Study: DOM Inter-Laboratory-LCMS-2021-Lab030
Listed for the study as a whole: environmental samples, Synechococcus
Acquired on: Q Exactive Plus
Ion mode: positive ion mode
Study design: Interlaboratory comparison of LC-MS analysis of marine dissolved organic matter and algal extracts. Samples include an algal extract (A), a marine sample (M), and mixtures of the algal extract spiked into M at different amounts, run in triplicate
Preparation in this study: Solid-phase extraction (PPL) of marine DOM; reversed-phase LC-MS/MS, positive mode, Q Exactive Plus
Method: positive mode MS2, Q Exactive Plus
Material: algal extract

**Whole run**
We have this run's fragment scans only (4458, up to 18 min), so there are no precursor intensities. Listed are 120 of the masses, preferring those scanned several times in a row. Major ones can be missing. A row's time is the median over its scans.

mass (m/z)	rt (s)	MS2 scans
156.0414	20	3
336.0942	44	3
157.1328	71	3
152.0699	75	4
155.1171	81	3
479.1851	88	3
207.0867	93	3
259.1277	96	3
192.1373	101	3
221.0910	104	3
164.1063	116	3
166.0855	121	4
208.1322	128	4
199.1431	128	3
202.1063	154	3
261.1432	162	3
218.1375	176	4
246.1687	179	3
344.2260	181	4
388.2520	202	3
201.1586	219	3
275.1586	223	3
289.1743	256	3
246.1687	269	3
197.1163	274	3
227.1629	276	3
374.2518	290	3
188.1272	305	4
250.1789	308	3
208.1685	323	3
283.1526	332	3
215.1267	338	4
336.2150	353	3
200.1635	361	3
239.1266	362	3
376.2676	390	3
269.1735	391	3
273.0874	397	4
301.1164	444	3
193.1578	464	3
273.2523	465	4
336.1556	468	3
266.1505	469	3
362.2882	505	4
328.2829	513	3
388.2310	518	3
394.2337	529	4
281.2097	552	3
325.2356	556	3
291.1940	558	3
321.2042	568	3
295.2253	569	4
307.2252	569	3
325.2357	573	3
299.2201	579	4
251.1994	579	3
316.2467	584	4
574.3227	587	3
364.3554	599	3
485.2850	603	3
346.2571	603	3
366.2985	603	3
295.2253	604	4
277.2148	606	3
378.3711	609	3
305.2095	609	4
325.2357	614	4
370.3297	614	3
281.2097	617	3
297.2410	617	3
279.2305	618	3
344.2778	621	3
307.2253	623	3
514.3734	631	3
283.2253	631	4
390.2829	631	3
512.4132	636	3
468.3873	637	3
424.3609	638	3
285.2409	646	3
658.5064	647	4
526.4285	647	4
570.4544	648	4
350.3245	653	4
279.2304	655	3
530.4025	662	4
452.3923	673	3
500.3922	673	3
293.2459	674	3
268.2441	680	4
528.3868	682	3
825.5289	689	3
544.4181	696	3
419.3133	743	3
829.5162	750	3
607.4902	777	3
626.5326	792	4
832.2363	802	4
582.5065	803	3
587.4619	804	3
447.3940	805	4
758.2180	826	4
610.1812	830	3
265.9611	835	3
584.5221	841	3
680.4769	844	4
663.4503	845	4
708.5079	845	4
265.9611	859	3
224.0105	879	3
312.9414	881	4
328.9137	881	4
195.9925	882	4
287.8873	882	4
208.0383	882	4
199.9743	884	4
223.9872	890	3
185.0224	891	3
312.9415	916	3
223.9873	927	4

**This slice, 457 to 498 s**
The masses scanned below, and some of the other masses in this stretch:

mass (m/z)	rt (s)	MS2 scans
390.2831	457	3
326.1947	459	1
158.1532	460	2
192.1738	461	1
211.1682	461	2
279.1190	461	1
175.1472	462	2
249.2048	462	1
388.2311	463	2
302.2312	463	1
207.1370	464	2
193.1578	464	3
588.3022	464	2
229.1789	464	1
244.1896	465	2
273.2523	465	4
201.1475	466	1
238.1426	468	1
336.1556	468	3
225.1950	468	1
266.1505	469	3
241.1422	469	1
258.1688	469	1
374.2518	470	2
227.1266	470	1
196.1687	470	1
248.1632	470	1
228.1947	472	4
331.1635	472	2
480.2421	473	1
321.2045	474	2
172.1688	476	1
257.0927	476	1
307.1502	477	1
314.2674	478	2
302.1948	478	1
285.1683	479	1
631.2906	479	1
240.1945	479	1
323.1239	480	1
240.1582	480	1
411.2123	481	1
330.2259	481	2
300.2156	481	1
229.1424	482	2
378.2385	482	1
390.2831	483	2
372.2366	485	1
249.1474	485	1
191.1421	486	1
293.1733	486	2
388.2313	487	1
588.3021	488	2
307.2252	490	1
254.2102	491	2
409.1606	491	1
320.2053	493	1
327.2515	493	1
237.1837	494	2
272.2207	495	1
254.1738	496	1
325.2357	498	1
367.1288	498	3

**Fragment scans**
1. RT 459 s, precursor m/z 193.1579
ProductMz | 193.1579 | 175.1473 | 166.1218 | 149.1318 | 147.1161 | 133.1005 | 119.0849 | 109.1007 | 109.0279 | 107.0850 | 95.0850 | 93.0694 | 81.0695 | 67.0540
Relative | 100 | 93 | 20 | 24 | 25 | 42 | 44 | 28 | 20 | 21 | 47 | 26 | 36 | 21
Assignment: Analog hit: 12-Hydroxy lauric acid | O=C(O)CCCCCCCCCCCO | [M+H-2H2O]+ | delta +12.0000 | +C. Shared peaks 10, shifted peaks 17. That gives C13H21O+. The link is tentative.
Annotated peaks: 193.1579 precursor | 175.1473 C13H19+ (H2O lost) | 149.1318 C11H17+ (C2H4O lost) | 147.1161 C11H15+ (C2H6O lost) | 133.1005 C10H13+ (C3H8O lost) | 119.0849 C9H11+ (C4H10O lost) | 109.1007 C8H13+ (C5H8O lost) | 107.0850 C8H11+ (C5H10O lost) | 95.0850 C7H11+ (C6H10O lost) | 93.0694 C7H9+ (C6H12O lost) | 81.0695 C6H9+ (C7H12O lost) | 67.0540 C5H7+ (C8H14O lost)

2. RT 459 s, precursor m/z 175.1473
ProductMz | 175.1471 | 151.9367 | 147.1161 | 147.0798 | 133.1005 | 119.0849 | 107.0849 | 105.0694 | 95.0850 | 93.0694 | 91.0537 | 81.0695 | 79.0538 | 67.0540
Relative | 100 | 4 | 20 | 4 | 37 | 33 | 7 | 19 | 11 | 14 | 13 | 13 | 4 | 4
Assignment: Ion formula C13H19+; adduct and structure open. May be an in-source fragment.
Annotated peaks: 175.1471 precursor | 147.1161 C11H15+ (C2H4 lost) | 133.1005 C10H13+ (C3H6 lost) | 119.0849 C9H11+ (C4H8 lost) | 107.0849 C8H11+ (C5H8 lost) | 105.0694 C8H9+ (C5H10 lost) | 95.0850 C7H11+ (C6H8 lost) | 93.0694 C7H9+ (C6H10 lost) | 91.0537 C7H7+ (C6H12 lost) | 81.0695 C6H9+ (C7H10 lost) | 79.0538 C6H7+ (C7H12 lost) | 67.0540 C5H7+ (C8H12 lost)

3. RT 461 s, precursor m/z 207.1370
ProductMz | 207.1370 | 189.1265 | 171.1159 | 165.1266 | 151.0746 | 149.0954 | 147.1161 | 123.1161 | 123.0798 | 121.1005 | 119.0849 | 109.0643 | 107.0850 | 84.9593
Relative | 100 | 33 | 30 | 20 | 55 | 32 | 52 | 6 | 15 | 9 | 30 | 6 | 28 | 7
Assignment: Ion formula C13H19O2+; adduct and structure open.
Annotated peaks: 207.1370 precursor | 189.1265 C13H17O+ (H2O lost) | 171.1159 C13H15+ (2 H2O lost) | 165.1266 C11H17O+ (C2H2O lost) | 151.0746 C9H11O2+ (C4H8 lost) | 149.0954 C10H13O+ (C3H6O lost) | 147.1161 C11H15+ (C2H4O2 lost) | 123.1161 C9H15+ (C4H4O2 lost) | 123.0798 C8H11O+ (C5H8O lost) | 121.1005 C9H13+ (C4H6O2 lost) | 119.0849 C9H11+ (C4H8O2 lost) | 109.0643 C7H9O+ (C6H10O lost) | 107.0850 C8H11+ (C5H8O2 lost)

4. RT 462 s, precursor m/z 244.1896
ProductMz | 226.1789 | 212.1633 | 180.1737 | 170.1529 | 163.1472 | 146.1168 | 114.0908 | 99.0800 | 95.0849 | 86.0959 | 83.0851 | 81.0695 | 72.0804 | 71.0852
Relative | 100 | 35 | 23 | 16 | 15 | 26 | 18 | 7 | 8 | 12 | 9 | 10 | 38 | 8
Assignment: Ion formula C13H26NO3+; adduct and structure open.
Annotated peaks: 226.1789 C13H24NO2+ (H2O lost) | 212.1633 C12H22NO2+ (CH4O lost) | 180.1737 C12H22N+ (CH2O2 + H2O lost) | 170.1529 C10H20NO+ (C3H6O2 lost) | 163.1472 C12H19+ | 146.1168 C7H16NO2+ (C6H10O lost) | 114.0908 C6H12NO+ (C7H14O2 lost) | 99.0800 C6H11O+ (C7H15NO2 lost) | 95.0849 C7H11+ (C6H15NO3 lost) | 86.0959 C5H12N+ (C8H14O3 lost) | 83.0851 C6H11+ (C7H15NO3 lost) | 81.0695 C6H9+ (C7H17NO3 lost) | 72.0804 C4H10N+ (C9H16O3 lost) | 71.0852 C5H11+ (C8H15NO3 lost)

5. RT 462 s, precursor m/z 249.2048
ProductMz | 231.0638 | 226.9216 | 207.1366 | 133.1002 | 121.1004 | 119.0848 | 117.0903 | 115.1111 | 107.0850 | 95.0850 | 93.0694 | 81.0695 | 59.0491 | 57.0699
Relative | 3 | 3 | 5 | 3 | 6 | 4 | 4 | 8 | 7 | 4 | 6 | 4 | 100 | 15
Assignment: Ion C13H29O4+, likely [M+H]+ of C13H28O4; structure open.
Possible structures for C13H28O4 [M+H]+ (probability): 2-[2-(2-butoxypropoxy)propoxy]propan-1-ol, CCCCOC(C)COC(C)COC(C)CO 0.06 | 3-[3-(3-butoxypropoxy)propoxy]propan-1-ol, CCCCOCCCOCCCOCCCO 0.06 | other 0.88
Annotated peaks: 121.1004 C9H13+ | 115.1111 C7H15O+ (C6H14O3 lost) | 107.0850 C8H11+ | 95.0850 C7H11+ | 93.0694 C7H9+ | 59.0491 C3H7O+ (C10H22O3 lost) | 57.0699 C4H9+ (C9H20O4 lost)

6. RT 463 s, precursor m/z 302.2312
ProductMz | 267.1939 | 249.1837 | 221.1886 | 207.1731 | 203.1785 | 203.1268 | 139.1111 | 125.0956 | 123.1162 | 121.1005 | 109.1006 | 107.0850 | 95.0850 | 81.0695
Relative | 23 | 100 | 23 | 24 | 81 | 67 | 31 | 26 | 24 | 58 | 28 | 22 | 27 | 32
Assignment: Ion C16H32NO4+, likely [M+NH4]+ of C16H28O4; structure open.
Annotated peaks: 267.1939 C16H27O3+ (H2O + NH3 lost) | 249.1837 C16H25O2+ (2 H2O + NH3 lost) | 221.1886 C15H25O+ | 207.1731 C14H23O+ | 203.1785 C15H23+ | 203.1268 C10H19O4+ (C6H13N lost) | 139.1111 C9H15O+ (C7H17NO3 lost) | 125.0956 C8H13O+ (C8H19NO3 lost) | 123.1162 C9H15+ (C7H17NO4 lost) | 121.1005 C9H13+ | 109.1006 C8H13+ (C8H19NO4 lost) | 107.0850 C8H11+ | 95.0850 C7H11+ | 81.0695 C6H9+

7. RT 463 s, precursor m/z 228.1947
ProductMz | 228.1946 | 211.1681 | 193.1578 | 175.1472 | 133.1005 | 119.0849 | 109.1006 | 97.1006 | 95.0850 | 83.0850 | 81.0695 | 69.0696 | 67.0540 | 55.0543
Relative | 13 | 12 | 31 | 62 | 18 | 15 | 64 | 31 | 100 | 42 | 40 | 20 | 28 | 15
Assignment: Ion formula C13H26NO2+; adduct and structure open. Class: Fatty Acyls.
Annotated peaks: 228.1946 precursor | 211.1681 C13H23O2+ (NH3 lost) | 193.1578 C13H21O+ (H2O + NH3 lost) | 175.1472 C13H19+ (2 H2O + NH3 lost) | 133.1005 C10H13+ | 119.0849 C9H11+ | 109.1006 C8H13+ (C5H13NO2 lost) | 97.1006 C7H13+ (C6H13NO2 lost) | 95.0850 C7H11+ (C6H15NO2 lost) | 83.0850 C6H11+ (C7H15NO2 lost) | 81.0695 C6H9+ (C7H17NO2 lost) | 69.0696 C5H9+ (C8H17NO2 lost) | 67.0540 C5H7+ (C8H19NO2 lost) | 55.0543 C4H7+ (C9H19NO2 lost)

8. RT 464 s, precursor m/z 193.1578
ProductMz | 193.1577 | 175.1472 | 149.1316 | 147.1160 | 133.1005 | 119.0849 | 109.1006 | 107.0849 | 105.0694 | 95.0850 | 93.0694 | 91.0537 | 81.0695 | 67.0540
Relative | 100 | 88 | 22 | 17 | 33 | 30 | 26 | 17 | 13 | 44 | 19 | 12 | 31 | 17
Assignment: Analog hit: 12-Hydroxy lauric acid | O=C(O)CCCCCCCCCCCO | [M+H-2H2O]+ | delta +12.0000 | +C. (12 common, 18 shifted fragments) That gives C13H21O+.
Annotated peaks: 193.1577 precursor | 175.1472 C13H19+ (H2O lost) | 149.1316 C11H17+ (C2H4O lost) | 147.1160 C11H15+ (C2H6O lost) | 133.1005 C10H13+ (C3H8O lost) | 119.0849 C9H11+ (C4H10O lost) | 109.1006 C8H13+ (C5H8O lost) | 107.0849 C8H11+ (C5H10O lost) | 105.0694 C8H9+ (C5H12O lost) | 95.0850 C7H11+ (C6H10O lost) | 93.0694 C7H9+ (C6H12O lost) | 91.0537 C7H7+ (C6H14O lost) | 81.0695 C6H9+ (C7H12O lost) | 67.0540 C5H7+ (C8H14O lost)

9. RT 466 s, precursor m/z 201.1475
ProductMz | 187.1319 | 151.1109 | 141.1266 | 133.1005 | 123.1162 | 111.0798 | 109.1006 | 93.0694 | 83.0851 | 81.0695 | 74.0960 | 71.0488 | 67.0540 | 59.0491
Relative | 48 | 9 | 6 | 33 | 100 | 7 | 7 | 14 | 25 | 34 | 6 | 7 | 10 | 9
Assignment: Ion C11H21O3+, likely [M+H]+ of C11H20O3; structure open. Class: Fatty Acyls.
Possible structures for C11H20O3 [M+H]+ (probability): Methyl 9-oxodecanoate, COC(=O)CCCCCCCC(C)=O 0.43 | methyl (2S,4S,6R)-2,4,6-trimethyl-7-oxoheptanoate, COC(=O)C(C)CC(C)CC(C)C=O 0.05 | other 0.52
Annotated peaks: 187.1319 C10H19O3+ (CH2 lost) | 151.1109 C10H15O+ | 141.1266 C9H17O+ (C2H4O2 lost) | 133.1005 C10H13+ | 123.1162 C9H15+ (C2H6O3 lost) | 111.0798 C7H11O+ (C4H10O2 lost) | 109.1006 C8H13+ (C3H8O3 lost) | 93.0694 C7H9+ | 83.0851 C6H11+ (C5H10O3 lost) | 81.0695 C6H9+ (C5H12O3 lost) | 71.0488 C4H7O+ (C7H14O2 lost) | 67.0540 C5H7+ (C6H14O3 lost) | 59.0491 C3H7O+ (C8H14O2 lost)

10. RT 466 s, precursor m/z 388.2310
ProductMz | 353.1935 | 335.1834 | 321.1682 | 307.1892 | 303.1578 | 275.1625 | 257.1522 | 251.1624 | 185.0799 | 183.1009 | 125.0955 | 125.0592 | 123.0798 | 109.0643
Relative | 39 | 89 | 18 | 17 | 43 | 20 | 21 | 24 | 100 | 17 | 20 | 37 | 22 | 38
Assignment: Ion C19H34NO7+, likely [M+NH4]+ of C19H30O7; structure open.
Annotated peaks: 353.1935 C19H29O6+ (H2O + NH3 lost) | 335.1834 C19H27O5+ (2 H2O + NH3 lost) | 321.1682 C18H25O5+ | 307.1892 C18H27O4+ | 303.1578 C18H23O4+ | 275.1625 C17H23O3+ | 257.1522 C17H21O2+ | 251.1624 C15H23O3+ (C4H11NO4 lost) | 185.0799 C9H13O4+ | 183.1009 C10H15O3+ | 125.0955 C8H13O+ | 125.0592 C7H9O2+ | 123.0798 C8H11O+ | 109.0643 C7H9O+

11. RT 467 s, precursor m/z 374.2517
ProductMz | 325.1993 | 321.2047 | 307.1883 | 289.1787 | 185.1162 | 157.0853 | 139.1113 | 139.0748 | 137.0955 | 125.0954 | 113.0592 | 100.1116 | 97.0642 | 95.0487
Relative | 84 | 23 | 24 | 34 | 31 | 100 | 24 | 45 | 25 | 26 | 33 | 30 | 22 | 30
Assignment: Ion formula C19H36NO6+; adduct and structure open.
Annotated peaks: 325.1993 C18H29O5+ | 321.2047 C19H29O4+ (2 H2O + NH3 lost) | 307.1883 C18H27O4+ | 289.1787 C18H25O3+ | 185.1162 C10H17O3+ (C9H19NO3 lost) | 157.0853 C8H13O3+ | 139.1113 C9H15O+ | 139.0748 C8H11O2+ | 137.0955 C9H13O+ | 125.0954 C8H13O+ | 113.0592 C6H9O2+ | 97.0642 C6H9O+ | 95.0487 C6H7O+

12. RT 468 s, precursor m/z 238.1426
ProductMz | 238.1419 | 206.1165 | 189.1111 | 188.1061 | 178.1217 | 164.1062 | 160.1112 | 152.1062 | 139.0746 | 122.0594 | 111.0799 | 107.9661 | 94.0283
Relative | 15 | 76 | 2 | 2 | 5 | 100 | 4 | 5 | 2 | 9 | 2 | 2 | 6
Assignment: Ion C13H20NO3+, likely [M+H]+ of C13H19NO3; structure open.
Annotated peaks: 238.1419 precursor | 206.1165 C12H16NO2+ (CH4O lost) | 178.1217 C11H16NO+ (C2H4O2 lost) | 164.1062 C10H14NO+ (C3H6O2 lost) | 152.1062 C9H14NO+ (C4H6O2 lost) | 122.0594 C7H8NO+ (C6H12O2 lost) | 94.0283 C5H4NO+ (C8H16O2 lost)

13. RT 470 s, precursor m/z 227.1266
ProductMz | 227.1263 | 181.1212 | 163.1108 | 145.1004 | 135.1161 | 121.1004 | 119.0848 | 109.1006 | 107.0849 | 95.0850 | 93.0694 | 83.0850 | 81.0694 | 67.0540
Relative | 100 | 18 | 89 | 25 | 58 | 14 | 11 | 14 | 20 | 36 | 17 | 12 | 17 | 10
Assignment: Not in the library, but it fragments like Dodecanedioic acid (O=C(O)CCCCCCCCCCC(=O)O) offset by -4.0313 = -H4. (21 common, 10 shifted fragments) Ion C12H19O4+, neutral C12H18O4. Treat the relationship as a lead only.
Annotated peaks: 227.1263 precursor | 181.1212 C11H17O2+ (CH2O2 lost) | 163.1108 C11H15O+ (CH2O2 + H2O lost) | 145.1004 C11H13+ | 135.1161 C10H15+ (C2H4O4 lost) | 121.1004 C9H13+ (C3H6O4 lost) | 119.0848 C9H11+ (C3H8O4 lost) | 109.1006 C8H13+ (C4H6O4 lost) | 107.0849 C8H11+ (C4H8O4 lost) | 95.0850 C7H11+ (C5H8O4 lost) | 93.0694 C7H9+ (C5H10O4 lost) | 83.0850 C6H11+ (C6H8O4 lost) | 81.0694 C6H9+ (C6H10O4 lost) | 67.0540 C5H7+ (C7H12O4 lost)

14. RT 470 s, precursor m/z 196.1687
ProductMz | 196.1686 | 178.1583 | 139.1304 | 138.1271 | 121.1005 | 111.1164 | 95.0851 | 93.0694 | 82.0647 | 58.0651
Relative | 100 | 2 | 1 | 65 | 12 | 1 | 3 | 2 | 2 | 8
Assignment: Ion formula C12H22NO+; adduct and structure open.
Annotated peaks: 196.1686 precursor | 138.1271 C9H16N+ (C3H6O lost) | 121.1005 C9H13+ (C3H9NO lost) | 95.0851 C7H11+ (C5H11NO lost) | 58.0651 C3H8N+ (C9H14O lost)

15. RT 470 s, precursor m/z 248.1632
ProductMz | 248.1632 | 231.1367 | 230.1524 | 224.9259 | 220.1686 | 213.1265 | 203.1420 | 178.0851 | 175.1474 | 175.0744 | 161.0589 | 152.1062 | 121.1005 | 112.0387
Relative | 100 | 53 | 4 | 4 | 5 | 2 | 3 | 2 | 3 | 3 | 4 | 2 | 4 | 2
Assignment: Ion formula C15H22NO2+; adduct and structure open.
Annotated peaks: 248.1632 precursor | 231.1367 C15H19O2+ (NH3 lost) | 230.1524 C15H20NO+ (H2O lost) | 220.1686 C14H22NO+ (CO lost) | 213.1265 C15H17O+ (H2O + NH3 lost) | 203.1420 C14H19O+ (CH3NO lost) | 178.0851 C10H12NO2+ (C5H10 lost) | 175.1474 C13H19+ (C2H3NO2 lost) | 175.0744 C11H11O2+ (C4H11N lost) | 161.0589 C10H9O2+ (C5H13N lost) | 121.1005 C9H13+ (C6H9NO2 lost) | 112.0387 C5H6NO2+ (C10H16 lost)

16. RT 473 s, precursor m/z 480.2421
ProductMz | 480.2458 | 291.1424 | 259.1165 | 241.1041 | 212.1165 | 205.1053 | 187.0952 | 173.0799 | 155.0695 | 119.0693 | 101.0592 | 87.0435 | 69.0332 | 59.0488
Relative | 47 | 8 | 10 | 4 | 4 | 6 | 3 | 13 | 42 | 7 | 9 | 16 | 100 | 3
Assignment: Ion C21H38NO11+, likely [M+NH4]+ of C21H34O11; structure open. Class: Carboxylic acids and derivatives.
Possible structures for C21H34O11 [M+NH4]+ (probability): COC(=O)CC(C)OC(=O)CC(C)OC(=O)CC(C)OC(=O)CC(C)OC(=O)CC(C)O (in silico) 0.20 | other 0.80
Annotated peaks: 480.2458 precursor | 291.1424 C13H23O7+ (C8H15NO4 lost) | 259.1165 C12H19O6+ | 205.1053 C9H17O5+ | 173.0799 C8H13O4+ | 155.0695 C8H11O3+ | 119.0693 C5H11O3+ | 101.0592 C5H9O2+ | 87.0435 C4H7O2+ | 69.0332 C4H5O+

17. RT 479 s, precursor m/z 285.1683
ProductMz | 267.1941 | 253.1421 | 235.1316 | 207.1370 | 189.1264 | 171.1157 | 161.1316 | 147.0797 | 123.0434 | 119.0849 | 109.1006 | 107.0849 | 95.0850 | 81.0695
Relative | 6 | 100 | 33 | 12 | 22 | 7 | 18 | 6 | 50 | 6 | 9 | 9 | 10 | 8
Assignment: Ion C15H25O5+, likely [M+H]+ of C15H24O5; structure open.
Annotated peaks: 253.1421 C14H21O4+ (CH4O lost) | 235.1316 C14H19O3+ | 207.1370 C13H19O2+ (C2H6O3 lost) | 189.1264 C13H17O+ | 171.1157 C13H15+ | 161.1316 C12H17+ (C3H8O5 lost) | 147.0797 C10H11O+ | 123.0434 C7H7O2+ (C8H18O3 lost) | 119.0849 C9H11+ (C6H14O5 lost) | 109.1006 C8H13+ (C7H12O5 lost) | 107.0849 C8H11+ (C7H14O5 lost) | 95.0850 C7H11+ (C8H14O5 lost) | 81.0695 C6H9+

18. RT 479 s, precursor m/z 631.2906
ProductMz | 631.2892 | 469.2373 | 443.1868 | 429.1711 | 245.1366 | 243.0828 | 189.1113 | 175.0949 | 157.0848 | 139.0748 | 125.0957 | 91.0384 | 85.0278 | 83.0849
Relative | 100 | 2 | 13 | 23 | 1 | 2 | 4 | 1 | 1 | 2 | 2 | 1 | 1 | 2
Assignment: By mass alone: 157.0848 C8H13O3+, 139.0748 C8H11O2+, 125.0957 C8H13O+, 91.0384 C3H7O3+, 85.0278 C4H5O2+, 83.0849 C6H11+. Formula candidates: C28H48NaO14+, score 0.45.

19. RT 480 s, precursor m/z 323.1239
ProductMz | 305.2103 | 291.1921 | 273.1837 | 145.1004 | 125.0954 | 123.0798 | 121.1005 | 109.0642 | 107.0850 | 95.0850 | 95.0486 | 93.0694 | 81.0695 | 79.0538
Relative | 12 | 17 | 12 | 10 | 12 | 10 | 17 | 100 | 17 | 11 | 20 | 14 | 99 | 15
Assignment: Comes out with scan 17, and the two masses fit one molecule, C15H24O5, as [M+H]+ there and [M+K]+ here. The ion is then C15H24KO5+.
Annotated peaks: 145.1004 C11H13+ | 125.0954 C8H13O+ (C7H11KO4 lost) | 123.0798 C8H11O+ | 121.1005 C9H13+ | 109.0642 C7H9O+ | 107.0850 C8H11+ | 95.0850 C7H11+ | 95.0486 C6H7O+ | 93.0694 C7H9+ | 81.0695 C6H9+ | 79.0538 C6H7+

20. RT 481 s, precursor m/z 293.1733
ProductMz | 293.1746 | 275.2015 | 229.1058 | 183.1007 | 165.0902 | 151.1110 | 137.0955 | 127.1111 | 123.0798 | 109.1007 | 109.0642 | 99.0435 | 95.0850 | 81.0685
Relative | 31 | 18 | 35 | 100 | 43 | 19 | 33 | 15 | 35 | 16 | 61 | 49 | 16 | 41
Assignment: Ion formula C17H25O4+; adduct and structure open.
Annotated peaks: 293.1746 precursor | 183.1007 C10H15O3+ (C7H10O lost) | 165.0902 C10H13O2+ (C7H12O2 lost) | 151.1110 C10H15O+ (C7H10O3 lost) | 137.0955 C9H13O+ (C8H12O3 lost) | 127.1111 C8H15O+ (C9H10O3 lost) | 123.0798 C8H11O+ (C9H14O3 lost) | 109.1007 C8H13+ (C9H12O4 lost) | 109.0642 C7H9O+ (C10H16O3 lost) | 99.0435 C5H7O2+ (C12H18O2 lost) | 95.0850 C7H11+ (C10H14O4 lost) | 81.0685 C6H9+

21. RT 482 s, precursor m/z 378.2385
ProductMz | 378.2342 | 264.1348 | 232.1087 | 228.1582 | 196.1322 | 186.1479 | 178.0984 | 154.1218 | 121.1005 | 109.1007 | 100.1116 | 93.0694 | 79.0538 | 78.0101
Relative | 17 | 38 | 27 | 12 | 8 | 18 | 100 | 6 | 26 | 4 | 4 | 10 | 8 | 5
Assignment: A weak lead: SPBP 18:2;O2, C18H36NO5P, [M+H]+. This spectrum alone may not be enough to confirm it.
Annotated peaks: 378.2342 precursor | 264.1348 C11H23NO4P+ (C7H14O lost) | 232.1087 C10H19NO3P+ (C8H18O2 lost) | 196.1322 C11H18NO2+ | 186.1479 C10H20NO2+ (C8H17O3P lost) | 154.1218 C9H16NO+ | 121.1005 C9H13+ | 100.1116 C6H14N+ | 93.0694 C7H9+ | 79.0538 C6H7+

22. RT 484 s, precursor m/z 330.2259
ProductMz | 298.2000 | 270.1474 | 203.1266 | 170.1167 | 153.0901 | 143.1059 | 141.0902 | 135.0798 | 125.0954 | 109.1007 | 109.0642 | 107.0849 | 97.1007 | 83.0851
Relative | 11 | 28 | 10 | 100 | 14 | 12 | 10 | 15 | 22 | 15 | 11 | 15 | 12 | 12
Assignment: Ion formula probably C17H32NO5+.
Annotated peaks: 298.2000 C16H28NO4+ (CH4O lost) | 203.1266 C10H19O4+ (C7H13NO lost) | 170.1167 C9H16NO2+ (C8H16O3 lost) | 153.0901 C9H13O2+ (C8H19NO3 lost) | 143.1059 C8H15O2+ (C9H17NO3 lost) | 141.0902 C8H13O2+ (C9H19NO3 lost) | 135.0798 C9H11O+ | 125.0954 C8H13O+ | 109.1007 C8H13+ | 109.0642 C7H9O+ | 107.0849 C8H11+ | 97.1007 C7H13+ | 83.0851 C6H11+

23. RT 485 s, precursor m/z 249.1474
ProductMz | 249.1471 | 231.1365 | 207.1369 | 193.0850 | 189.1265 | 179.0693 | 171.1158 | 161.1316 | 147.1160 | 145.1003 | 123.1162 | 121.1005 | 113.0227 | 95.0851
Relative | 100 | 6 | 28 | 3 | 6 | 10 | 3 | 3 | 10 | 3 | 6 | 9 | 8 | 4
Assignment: Ion formula C15H21O3+; adduct and structure open.
Annotated peaks: 249.1471 precursor | 231.1365 C15H19O2+ (H2O lost) | 207.1369 C13H19O2+ (C2H2O lost) | 193.0850 C11H13O3+ (C4H8 lost) | 189.1265 C13H17O+ (C2H4O2 lost) | 179.0693 C10H11O3+ (C5H10 lost) | 171.1158 C13H15+ (C2H6O3 lost) | 161.1316 C12H17+ (C3H4O3 lost) | 147.1160 C11H15+ (C4H6O3 lost) | 145.1003 C11H13+ (C4H8O3 lost) | 123.1162 C9H15+ (C6H6O3 lost) | 121.1005 C9H13+ (C6H8O3 lost) | 113.0227 C5H5O3+ (C10H16 lost) | 95.0851 C7H11+ (C8H10O3 lost)

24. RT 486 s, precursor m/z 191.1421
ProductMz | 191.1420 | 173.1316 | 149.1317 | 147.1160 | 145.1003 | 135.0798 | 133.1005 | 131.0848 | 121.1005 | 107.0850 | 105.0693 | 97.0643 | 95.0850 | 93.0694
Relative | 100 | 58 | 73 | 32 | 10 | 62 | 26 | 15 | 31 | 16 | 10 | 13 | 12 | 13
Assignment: Ion formula C13H19O+; adduct and structure open.
Annotated peaks: 191.1420 precursor | 173.1316 C13H17+ (H2O lost) | 149.1317 C11H17+ (C2H2O lost) | 147.1160 C11H15+ (C2H4O lost) | 145.1003 C11H13+ (C2H6O lost) | 135.0798 C9H11O+ (C4H8 lost) | 133.1005 C10H13+ (C3H6O lost) | 131.0848 C10H11+ (C3H8O lost) | 121.1005 C9H13+ (C4H6O lost) | 107.0850 C8H11+ (C5H8O lost) | 105.0693 C8H9+ (C5H10O lost) | 97.0643 C6H9O+ (C7H10 lost) | 95.0850 C7H11+ (C6H8O lost) | 93.0694 C7H9+ (C6H10O lost)

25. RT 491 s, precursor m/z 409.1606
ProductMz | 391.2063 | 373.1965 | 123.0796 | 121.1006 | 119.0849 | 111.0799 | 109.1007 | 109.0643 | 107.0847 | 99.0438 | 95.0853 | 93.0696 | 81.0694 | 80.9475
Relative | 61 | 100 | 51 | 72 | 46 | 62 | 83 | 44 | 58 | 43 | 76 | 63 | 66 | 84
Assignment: Ion formula probably C19H30KO7+. Another ion of the same compound would help confirm this.
Annotated peaks: 123.0796 C8H11O+ | 121.1006 C9H13+ | 119.0849 C9H11+ | 111.0799 C7H11O+ | 109.1007 C8H13+ | 109.0643 C7H9O+ | 107.0847 C8H11+ | 99.0438 C5H7O2+ | 95.0853 C7H11+ | 93.0696 C7H9+ | 81.0694 C6H9+

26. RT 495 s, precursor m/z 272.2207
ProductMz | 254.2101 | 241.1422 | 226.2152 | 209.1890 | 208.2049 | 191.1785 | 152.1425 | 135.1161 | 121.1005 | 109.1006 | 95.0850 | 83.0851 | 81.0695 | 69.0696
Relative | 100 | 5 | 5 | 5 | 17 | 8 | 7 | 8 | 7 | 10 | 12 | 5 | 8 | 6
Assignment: Ion C15H30NO3+, likely [M+H]+ of C15H29NO3; structure open.
Possible structures for C15H29NO3 [M+H]+ (probability): 15-amino-15-oxopentadecanoic acid, NC(=O)CCCCCCCCCCCCCC(=O)O (in silico) 0.16 | other 0.84
Annotated peaks: 254.2101 C15H28NO2+ (H2O lost) | 226.2152 C14H28NO+ (CH2O2 lost) | 209.1890 C14H25O+ (CH5NO2 lost) | 208.2049 C14H26N+ (CH2O2 + H2O lost) | 191.1785 C14H23+ | 152.1425 C10H18N+ (C5H12O3 lost) | 135.1161 C10H15+ | 121.1005 C9H13+ | 109.1006 C8H13+ (C7H17NO3 lost) | 95.0850 C7H11+ (C8H19NO3 lost) | 83.0851 C6H11+ (C9H19NO3 lost) | 81.0695 C6H9+ (C9H21NO3 lost) | 69.0696 C5H9+

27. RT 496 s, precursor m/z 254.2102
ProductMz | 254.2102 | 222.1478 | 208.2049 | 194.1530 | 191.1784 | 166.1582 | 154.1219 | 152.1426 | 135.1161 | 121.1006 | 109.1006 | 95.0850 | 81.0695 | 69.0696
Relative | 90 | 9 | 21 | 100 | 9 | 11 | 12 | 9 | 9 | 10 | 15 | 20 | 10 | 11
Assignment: Appears at about the same time as scan 26, and the two masses fit one molecule, C15H29NO3, as [M+H]+ there and [M+H-H2O]+ here. That would make the ion C15H28NO2+.
Annotated peaks: 254.2102 precursor | 208.2049 C14H26N+ (CH2O2 lost) | 194.1530 C12H20NO+ (C3H8O lost) | 191.1784 C14H23+ (CH5NO2 lost) | 166.1582 C11H20N+ (C4H8O2 lost) | 154.1219 C9H16NO+ (C6H12O lost) | 152.1426 C10H18N+ (C5H10O2 lost) | 135.1161 C10H15+ (C5H13NO2 lost) | 121.1006 C9H13+ (C6H15NO2 lost) | 109.1006 C8H13+ (C7H15NO2 lost) | 95.0850 C7H11+ (C8H17NO2 lost) | 81.0695 C6H9+ (C9H19NO2 lost) | 69.0696 C5H9+ (C10H19NO2 lost)

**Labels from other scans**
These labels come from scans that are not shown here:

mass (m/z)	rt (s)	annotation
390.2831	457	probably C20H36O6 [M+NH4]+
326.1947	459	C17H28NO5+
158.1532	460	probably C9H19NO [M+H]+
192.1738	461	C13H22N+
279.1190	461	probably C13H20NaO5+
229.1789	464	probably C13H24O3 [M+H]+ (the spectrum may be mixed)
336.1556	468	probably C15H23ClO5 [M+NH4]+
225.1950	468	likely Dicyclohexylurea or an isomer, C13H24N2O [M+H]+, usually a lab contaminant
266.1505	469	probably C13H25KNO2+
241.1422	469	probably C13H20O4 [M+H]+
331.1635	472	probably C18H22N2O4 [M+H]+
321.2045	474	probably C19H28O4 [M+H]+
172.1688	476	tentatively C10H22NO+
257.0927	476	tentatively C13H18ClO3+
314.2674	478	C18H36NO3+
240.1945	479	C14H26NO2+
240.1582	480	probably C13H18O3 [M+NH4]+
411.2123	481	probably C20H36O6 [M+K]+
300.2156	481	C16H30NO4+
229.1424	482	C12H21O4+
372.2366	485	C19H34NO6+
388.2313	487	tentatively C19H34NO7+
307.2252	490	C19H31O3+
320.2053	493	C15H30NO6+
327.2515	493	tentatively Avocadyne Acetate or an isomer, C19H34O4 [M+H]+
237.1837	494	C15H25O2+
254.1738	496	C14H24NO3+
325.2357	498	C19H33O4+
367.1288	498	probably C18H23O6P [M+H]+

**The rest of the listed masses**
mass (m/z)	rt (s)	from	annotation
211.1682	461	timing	probably [M+H-H2O]+ of the molecule that gives 229.1789 (C13H24O3)
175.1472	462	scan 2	C13H19+
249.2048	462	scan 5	probably C13H28O4 [M+H]+
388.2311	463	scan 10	probably C19H30O7 [M+NH4]+
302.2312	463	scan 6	probably C16H28O4 [M+NH4]+
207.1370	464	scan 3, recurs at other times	C13H19O2+ (perhaps background, or a peak's tail)
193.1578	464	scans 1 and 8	C13H21O+
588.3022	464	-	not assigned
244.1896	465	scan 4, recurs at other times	C13H26NO3+ (perhaps background, or a peak's tail)
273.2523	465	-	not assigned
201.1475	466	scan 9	probably C11H20O3 [M+H]+
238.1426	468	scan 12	probably C13H19NO3 [M+H]+
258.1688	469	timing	probably [M+NH4]+ of the molecule that gives 241.1422 (C13H20O4)
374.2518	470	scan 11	C19H36NO6+
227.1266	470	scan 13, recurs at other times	C12H19O4+ (perhaps background, or a peak's tail)
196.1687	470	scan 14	C12H22NO+
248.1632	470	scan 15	C15H22NO2+
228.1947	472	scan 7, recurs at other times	C13H26NO2+ (perhaps background, or a peak's tail)
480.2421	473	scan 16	probably C21H34O11 [M+NH4]+
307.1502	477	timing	probably [M+Na]+ of the molecule that gives 285.1683 (C15H24O5)
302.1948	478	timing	probably [M+NH4]+ of the molecule that gives 285.1683 (C15H24O5)
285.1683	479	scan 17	probably C15H24O5 [M+H]+
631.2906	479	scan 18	not assigned
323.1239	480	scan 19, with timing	probably [M+K]+ of the molecule that gives 285.1683 (C15H24O5)
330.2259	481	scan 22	tentatively C17H32NO5+
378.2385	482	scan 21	tentatively SPBP 18:2;O2, C18H36NO5P [M+H]+
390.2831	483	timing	probably [M+NH4]+ of the molecule that gives 411.2123 (C20H36O6)
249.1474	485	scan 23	C15H21O3+
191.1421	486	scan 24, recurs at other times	C13H19O+ (perhaps background, or a peak's tail)
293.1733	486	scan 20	C17H25O4+
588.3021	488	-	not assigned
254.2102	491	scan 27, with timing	probably [M+H-H2O]+ of the molecule that gives 272.2207 (C15H29NO3)
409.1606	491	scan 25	tentatively C19H30KO7+
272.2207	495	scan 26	probably C15H29NO3 [M+H]+

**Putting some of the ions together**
- At 464 s, 2 masses probably come from one molecule, C13H24O3: 229.1789 [M+H]+ and 211.1682 [M+H-H2O]+.
- At 469 s, 2 masses probably come from one molecule, C13H20O4: 241.1422 [M+H]+ and 258.1688 [M+NH4]+.
- At 479 s, 4 masses probably come from one molecule, C15H24O5: 285.1683 [M+H]+, 307.1502 [M+Na]+, 302.1948 [M+NH4]+ and 323.1239 [M+K]+.
- At 481 s, 2 masses probably come from one molecule, C20H36O6: 411.2123 [M+K]+ and 390.2831 [M+NH4]+.
- At 495 s, 2 masses probably come from one molecule, C15H29NO3: 272.2207 [M+H]+ and 254.2102 [M+H-H2O]+.